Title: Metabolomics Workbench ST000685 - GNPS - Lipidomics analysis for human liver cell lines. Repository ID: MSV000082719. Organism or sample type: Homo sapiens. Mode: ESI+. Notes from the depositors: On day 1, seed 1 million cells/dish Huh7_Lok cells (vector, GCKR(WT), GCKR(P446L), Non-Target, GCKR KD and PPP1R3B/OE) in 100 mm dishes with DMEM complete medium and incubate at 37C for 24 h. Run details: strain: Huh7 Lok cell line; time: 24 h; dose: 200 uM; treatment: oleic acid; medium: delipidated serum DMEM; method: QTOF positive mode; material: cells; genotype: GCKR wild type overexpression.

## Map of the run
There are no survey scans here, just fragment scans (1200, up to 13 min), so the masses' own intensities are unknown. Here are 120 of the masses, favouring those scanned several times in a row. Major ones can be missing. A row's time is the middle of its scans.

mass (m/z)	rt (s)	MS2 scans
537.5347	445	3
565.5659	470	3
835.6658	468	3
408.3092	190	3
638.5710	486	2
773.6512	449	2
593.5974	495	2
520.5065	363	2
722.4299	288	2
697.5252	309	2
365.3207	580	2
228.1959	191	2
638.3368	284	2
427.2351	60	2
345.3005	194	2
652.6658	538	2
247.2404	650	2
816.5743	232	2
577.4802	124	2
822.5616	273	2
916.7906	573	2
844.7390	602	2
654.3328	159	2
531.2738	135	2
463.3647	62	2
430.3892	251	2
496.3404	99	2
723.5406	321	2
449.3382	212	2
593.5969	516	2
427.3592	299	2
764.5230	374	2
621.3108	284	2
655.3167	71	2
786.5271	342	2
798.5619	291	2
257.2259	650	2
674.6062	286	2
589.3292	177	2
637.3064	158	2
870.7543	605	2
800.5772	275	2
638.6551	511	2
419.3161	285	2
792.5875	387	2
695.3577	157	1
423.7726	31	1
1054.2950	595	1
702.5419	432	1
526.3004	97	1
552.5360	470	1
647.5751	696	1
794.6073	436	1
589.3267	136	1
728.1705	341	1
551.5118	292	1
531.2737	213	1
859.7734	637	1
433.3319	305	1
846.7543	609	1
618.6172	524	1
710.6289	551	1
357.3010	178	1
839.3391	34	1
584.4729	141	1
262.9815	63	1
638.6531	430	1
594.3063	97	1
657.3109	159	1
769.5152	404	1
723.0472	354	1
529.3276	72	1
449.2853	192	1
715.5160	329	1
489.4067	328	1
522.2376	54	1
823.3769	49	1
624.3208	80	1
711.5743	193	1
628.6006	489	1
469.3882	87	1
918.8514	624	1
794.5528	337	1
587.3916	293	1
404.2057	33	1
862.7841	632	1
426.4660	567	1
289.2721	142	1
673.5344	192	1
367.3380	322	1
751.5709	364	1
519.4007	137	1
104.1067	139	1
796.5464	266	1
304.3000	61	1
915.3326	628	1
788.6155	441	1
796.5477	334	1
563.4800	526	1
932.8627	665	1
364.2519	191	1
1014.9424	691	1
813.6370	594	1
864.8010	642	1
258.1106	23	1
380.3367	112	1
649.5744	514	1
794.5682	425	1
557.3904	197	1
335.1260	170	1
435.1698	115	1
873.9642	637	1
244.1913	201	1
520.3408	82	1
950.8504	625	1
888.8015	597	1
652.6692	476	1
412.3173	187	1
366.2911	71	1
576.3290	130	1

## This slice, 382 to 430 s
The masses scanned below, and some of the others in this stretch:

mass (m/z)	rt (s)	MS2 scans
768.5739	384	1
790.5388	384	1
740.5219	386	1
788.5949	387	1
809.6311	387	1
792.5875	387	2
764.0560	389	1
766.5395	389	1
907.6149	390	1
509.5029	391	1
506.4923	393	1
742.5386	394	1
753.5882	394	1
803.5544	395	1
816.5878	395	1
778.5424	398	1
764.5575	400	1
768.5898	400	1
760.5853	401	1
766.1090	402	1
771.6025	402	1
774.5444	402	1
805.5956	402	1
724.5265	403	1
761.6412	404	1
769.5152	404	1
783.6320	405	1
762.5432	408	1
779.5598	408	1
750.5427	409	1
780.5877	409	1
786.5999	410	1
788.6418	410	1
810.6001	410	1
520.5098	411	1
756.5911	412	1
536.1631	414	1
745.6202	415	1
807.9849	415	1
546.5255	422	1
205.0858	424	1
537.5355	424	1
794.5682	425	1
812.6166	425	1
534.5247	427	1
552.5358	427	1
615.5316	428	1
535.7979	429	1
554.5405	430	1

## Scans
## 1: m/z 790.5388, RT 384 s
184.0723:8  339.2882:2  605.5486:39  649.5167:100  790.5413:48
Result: Best ion formula, uncertain: C45H77NO8P+. Estimated probability 0.89. Likely class: Glycerophospholipids.
Peaks:
  m/z 184.0723 C5H15NO4P+
  m/z 605.5486 C39H73O4+ (loss of C6H4NO4P)
  m/z 649.5167 C43H69O4+ (loss of C2H8NO4P)
  m/z 790.5413 C45H77NO8P+ precursor

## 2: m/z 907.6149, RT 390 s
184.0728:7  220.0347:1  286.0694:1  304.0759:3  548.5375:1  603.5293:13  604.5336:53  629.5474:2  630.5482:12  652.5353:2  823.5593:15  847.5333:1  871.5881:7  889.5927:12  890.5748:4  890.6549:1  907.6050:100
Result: Best ion formula, uncertain: C47H89NO13P+. What was isolated is the M+1 isotope of that ion. Estimated probability 0.51.

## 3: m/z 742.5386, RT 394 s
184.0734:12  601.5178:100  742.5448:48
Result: Best ion formula, uncertain: C41H77NO8P+. Estimated probability 0.83. Likely class: Glycerophospholipids.
Peaks:
  m/z 184.0734 C5H15NO4P+
  m/z 601.5178 C39H69O4+ (loss of C2H8NO4P)
  m/z 742.5448 C41H77NO8P+ precursor

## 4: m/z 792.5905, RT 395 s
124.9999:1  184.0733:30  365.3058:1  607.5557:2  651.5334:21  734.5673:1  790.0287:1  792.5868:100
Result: ether phosphatidylcholine; PC O-38:6; C46H82NO7P; [M+H]+. Sum composition; the individual chains are not resolved.
Peaks:
  m/z 184.0733 C5H15NO4P+
  m/z 792.5868 C46H83NO7P+ precursor

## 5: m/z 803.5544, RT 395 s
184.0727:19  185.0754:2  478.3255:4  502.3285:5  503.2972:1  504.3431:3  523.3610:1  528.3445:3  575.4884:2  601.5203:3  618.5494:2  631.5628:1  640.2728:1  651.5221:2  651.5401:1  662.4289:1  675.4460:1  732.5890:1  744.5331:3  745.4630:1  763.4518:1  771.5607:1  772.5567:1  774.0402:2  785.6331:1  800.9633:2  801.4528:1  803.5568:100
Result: Probably PC 34:4;O2, C42H76NO10P, as [M+NH4]+. Estimated probability 0.76.
Peaks:
  m/z 184.0727 C5H15NO4P+
  m/z 478.3255 C24H49NO6P+
  m/z 502.3285 C26H49NO6P+
  m/z 504.3431 C26H51NO6P+
  m/z 528.3445 C28H51NO6P+
  m/z 803.5568 C42H80N2O10P+ precursor

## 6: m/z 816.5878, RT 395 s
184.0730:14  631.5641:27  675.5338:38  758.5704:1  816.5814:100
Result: Probably PC O-38:5, C46H84NO7P, as [M+Na]+. A better scan would help confirm this. Estimated probability 0.79.

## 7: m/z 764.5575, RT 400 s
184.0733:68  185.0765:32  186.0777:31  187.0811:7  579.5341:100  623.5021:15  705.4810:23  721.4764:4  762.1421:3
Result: Best ion formula, uncertain: C42H80NNaO7P+. Estimated probability 0.65. Likely class: Glycerophospholipids.
Peaks:
  m/z 705.4810 C39H71NaO7P+ (loss of C3H9N)

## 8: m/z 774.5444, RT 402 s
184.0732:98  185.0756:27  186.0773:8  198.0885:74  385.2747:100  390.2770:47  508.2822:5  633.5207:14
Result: Ion formula C45H77NO7P+; adduct and structure open. Estimated probability 0.99.
Peaks:
  m/z 184.0732 C5H15NO4P+
  m/z 198.0885 C6H17NO4P+
  m/z 385.2747 C25H37O3+
  m/z 508.2822 C27H43NO6P+

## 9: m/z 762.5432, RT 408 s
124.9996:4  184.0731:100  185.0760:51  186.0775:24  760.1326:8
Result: Lipid: PC O-36:7 (C44H76NO7P, [M+H]+).
Peaks:
  m/z 124.9996 C2H6O4P+
  m/z 184.0731 C5H15NO4P+

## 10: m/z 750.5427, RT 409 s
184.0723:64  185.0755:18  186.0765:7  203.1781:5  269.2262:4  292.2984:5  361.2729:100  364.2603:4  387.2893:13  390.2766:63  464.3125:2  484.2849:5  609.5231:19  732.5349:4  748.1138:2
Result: Ion formula C43H77NO7P+; adduct and structure open. Estimated probability 0.99. Likely class: Glycerophospholipids.
Peaks:
  m/z 184.0723 C5H15NO4P+
  m/z 203.1781 C15H23+
  m/z 269.2262 C20H29+
  m/z 292.2984 C20H38N+
  m/z 361.2729 C23H37O3+
  m/z 387.2893 C25H39O3+
  m/z 609.5231 C41H69O3+ (loss of C2H8NO4P)
  m/z 732.5349 C43H75NO6P+ (loss of H2O)

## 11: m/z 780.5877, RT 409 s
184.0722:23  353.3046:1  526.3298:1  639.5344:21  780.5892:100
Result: Best ion formula, uncertain: C45H83NO7P+.
Peaks:
  m/z 184.0722 C5H15NO4P+
  m/z 353.3046 C22H41O3+
  m/z 780.5892 C45H83NO7P+ precursor

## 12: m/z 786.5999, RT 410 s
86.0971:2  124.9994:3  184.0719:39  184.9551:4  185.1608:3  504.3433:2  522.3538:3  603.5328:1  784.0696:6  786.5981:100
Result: Lipid: PC 36:2 (C44H84NO8P, [M+H]+).
Peaks:
  m/z 86.0971 C5H12N+
  m/z 124.9994 C2H6O4P+
  m/z 184.0719 C5H15NO4P+
  m/z 504.3433 C26H51NO6P+
  m/z 522.3538 C26H53NO7P+
  m/z 786.5981 C44H85NO8P+ precursor

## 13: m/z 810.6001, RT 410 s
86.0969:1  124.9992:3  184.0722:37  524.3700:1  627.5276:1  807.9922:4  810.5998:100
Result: Lipid: PC 38:4 (C46H84NO8P, [M+H]+).
Peaks:
  m/z 124.9992 C2H6O4P+
  m/z 184.0722 C5H15NO4P+
  m/z 810.5998 C46H85NO8P+ precursor

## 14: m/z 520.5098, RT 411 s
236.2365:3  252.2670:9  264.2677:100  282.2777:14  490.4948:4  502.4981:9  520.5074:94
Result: Fragments are those of a ceramide. Mass fits Cer 18:1;O2/16:0, C34H67NO3, as [M+H-H2O]+.
Peaks:
  m/z 252.2670 C17H34N+
  m/z 264.2677 C18H34N+
  m/z 282.2777 C18H36NO+
  m/z 502.4981 C34H64NO+ (loss of H2O)
  m/z 520.5074 C34H66NO2+ precursor

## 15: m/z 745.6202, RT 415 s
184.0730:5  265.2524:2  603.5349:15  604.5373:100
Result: Best ion formula, uncertain: C42H86N2O6P+.

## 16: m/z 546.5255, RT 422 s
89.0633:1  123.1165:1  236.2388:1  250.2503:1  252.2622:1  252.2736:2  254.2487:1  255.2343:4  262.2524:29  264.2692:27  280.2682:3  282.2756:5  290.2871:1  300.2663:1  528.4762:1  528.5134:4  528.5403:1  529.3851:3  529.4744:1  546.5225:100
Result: Level 3: Cer 36:2;O2 | C36H69NO3 | [M+H-H2O]+.
Peaks:
  m/z 262.2524 C18H32N+
  m/z 264.2692 C18H34N+
  m/z 528.5134 C36H66NO+ (loss of H2O)
  m/z 546.5225 C36H68NO2+ precursor

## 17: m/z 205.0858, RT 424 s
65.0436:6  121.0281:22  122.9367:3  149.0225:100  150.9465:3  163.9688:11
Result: [M+H-H2O]+ of C12H14O4; probably Monobutyl phthalate, CCCCOC(=O)c1ccccc1C(=O)O or a near isomer. Estimated probability 0.82. Likely class: Benzene and substituted derivatives.
Structure candidates for C12H14O4 [M+H-H2O]+, most likely first:
  Monobutyl phthalate, CCCCOC(=O)c1ccccc1C(=O)O, p=39%
  none of these, p=61%
Peaks:
  m/z 121.0281 C7H5O2+ (loss of C5H8O)
  m/z 149.0225 C8H5O3+ (loss of C4H8)

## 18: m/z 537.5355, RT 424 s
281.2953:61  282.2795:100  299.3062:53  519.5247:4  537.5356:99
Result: Ion C34H69N2O2+, likely [M+H]+ of C34H68N2O2; structure open. Estimated probability 0.99. Likely class: Fatty Acyls.
Structure candidates for C34H68N2O2 [M+H]+, most likely first:
  N-[2-(hexadecanoylamino)ethyl]hexadecanamide, CCCCCCCCCCCCCCCC(=O)NCCNC(=O)CCCCCCCCCCCCCCC, p=62%
  2-hexyl-N-[2-(2-hexyldecanoylamino)ethyl]decanamide, CCCCCCCCC(CCCCCC)C(=O)NCCNC(=O)C(CCCCCC)CCCCCCCC, p=4%
  none of these, p=34%
Peaks:
  m/z 281.2953 C18H37N2+
  m/z 282.2795 C18H36NO+
  m/z 299.3062 C18H39N2O+
  m/z 519.5247 C34H67N2O+ (loss of H2O)
  m/z 537.5356 C34H69N2O2+ precursor

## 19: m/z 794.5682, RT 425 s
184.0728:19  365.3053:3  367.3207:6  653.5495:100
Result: Ion formula C45H81NO8P+; adduct and structure open. Estimated probability 0.99. Likely class: Glycerophospholipids.
Peaks:
  m/z 184.0728 C5H15NO4P+
  m/z 367.3207 C23H43O3+
  m/z 653.5495 C43H73O4+ (loss of C2H8NO4P)

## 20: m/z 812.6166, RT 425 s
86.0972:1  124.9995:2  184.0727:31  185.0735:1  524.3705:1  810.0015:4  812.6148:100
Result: phosphatidylcholine; PC 38:3; C46H86NO8P; [M+H]+.
Peaks:
  m/z 124.9995 C2H6O4P+
  m/z 184.0727 C5H15NO4P+
  m/z 812.6148 C46H87NO8P+ precursor

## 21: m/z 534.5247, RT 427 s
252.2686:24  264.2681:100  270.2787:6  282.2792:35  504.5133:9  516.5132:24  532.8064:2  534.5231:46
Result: Ion formula C35H68NO2+; adduct and structure open. Estimated probability 1.00. Likely class: Sphingolipids.
Peaks:
  m/z 252.2686 C17H34N+
  m/z 264.2681 C18H34N+
  m/z 270.2787 C17H36NO+
  m/z 282.2792 C18H36NO+
  m/z 504.5133 C34H66NO+ (loss of CH2O)
  m/z 516.5132 C35H66NO+ (loss of H2O)
  m/z 534.5231 C35H68NO2+ precursor

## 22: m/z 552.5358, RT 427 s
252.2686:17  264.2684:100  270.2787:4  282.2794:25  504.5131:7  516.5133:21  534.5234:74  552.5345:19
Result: Lipid: Cer 18:1;O2/17:0 (C35H69NO3, [M+H]+).
Peaks:
  m/z 252.2686 C17H34N+
  m/z 264.2684 C18H34N+
  m/z 270.2787 C17H36NO+
  m/z 282.2794 C18H36NO+
  m/z 504.5131 C34H66NO+ (loss of CH4O2)
  m/z 516.5133 C35H66NO+ (loss of 2 H2O)
  m/z 534.5234 C35H68NO2+ (loss of H2O)
  m/z 552.5345 C35H70NO3+ precursor

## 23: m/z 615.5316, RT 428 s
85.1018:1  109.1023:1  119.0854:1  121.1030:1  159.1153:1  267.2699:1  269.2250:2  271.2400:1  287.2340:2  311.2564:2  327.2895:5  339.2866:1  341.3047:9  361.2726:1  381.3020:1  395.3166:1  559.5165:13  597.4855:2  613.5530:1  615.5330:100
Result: Formula candidates: C35H71N2O6+ 0.48. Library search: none.

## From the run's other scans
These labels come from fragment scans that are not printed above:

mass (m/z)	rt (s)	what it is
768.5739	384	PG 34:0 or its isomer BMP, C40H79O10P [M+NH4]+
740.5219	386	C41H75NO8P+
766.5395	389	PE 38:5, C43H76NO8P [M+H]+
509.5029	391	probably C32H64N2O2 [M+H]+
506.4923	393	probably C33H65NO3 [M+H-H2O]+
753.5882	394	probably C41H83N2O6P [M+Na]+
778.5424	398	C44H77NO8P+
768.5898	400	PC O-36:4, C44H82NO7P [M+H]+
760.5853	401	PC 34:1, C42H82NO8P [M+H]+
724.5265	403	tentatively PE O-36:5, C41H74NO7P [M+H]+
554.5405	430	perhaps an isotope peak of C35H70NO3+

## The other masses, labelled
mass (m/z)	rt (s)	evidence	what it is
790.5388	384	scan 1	tentatively C45H77NO8P+
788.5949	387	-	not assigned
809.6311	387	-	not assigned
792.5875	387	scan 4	PC O-38:6, C46H82NO7P [M+H]+
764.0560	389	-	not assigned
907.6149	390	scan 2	perhaps an isotope peak of C47H89NO13P+
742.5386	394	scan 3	tentatively C41H77NO8P+
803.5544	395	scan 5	likely PC 34:4;O2, C42H76NO10P [M+NH4]+
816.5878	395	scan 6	likely PC O-38:5, C46H84NO7P [M+Na]+
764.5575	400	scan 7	tentatively C42H80NNaO7P+
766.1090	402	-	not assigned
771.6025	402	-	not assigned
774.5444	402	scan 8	C45H77NO7P+
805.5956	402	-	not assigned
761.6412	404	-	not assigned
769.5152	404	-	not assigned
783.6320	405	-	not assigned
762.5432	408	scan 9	PC O-36:7, C44H76NO7P [M+H]+
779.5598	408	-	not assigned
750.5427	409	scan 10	C43H77NO7P+
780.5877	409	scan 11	tentatively C45H83NO7P+
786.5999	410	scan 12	PC 36:2, C44H84NO8P [M+H]+
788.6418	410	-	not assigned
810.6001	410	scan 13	PC 38:4, C46H84NO8P [M+H]+
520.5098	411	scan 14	Cer 18:1;O2/16:0, C34H67NO3 [M+H-H2O]+
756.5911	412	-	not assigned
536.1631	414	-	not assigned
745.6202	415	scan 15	tentatively C42H86N2O6P+
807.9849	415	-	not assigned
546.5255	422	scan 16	Cer 36:2;O2, C36H69NO3 [M+H-H2O]+
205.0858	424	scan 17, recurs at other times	likely Monobutyl phthalate or an isomer, C12H14O4 [M+H-H2O]+, usually a lab contaminant (perhaps background, or a peak's tail)
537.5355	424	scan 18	probably C34H68N2O2 [M+H]+
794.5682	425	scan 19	C45H81NO8P+
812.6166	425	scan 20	PC 38:3, C46H86NO8P [M+H]+
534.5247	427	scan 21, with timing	probably [M+H-H2O]+ of the molecule that gives 552.5358 (Cer 18:1;O2/17:0)
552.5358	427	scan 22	Cer 18:1;O2/17:0, C35H69NO3 [M+H]+
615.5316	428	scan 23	not assigned
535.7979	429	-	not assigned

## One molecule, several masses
- At 427 s, 2 masses probably come from one molecule, Cer 18:1;O2/17:0 (C35H69NO3): 552.5358 [M+H]+ and 534.5247 [M+H-H2O]+.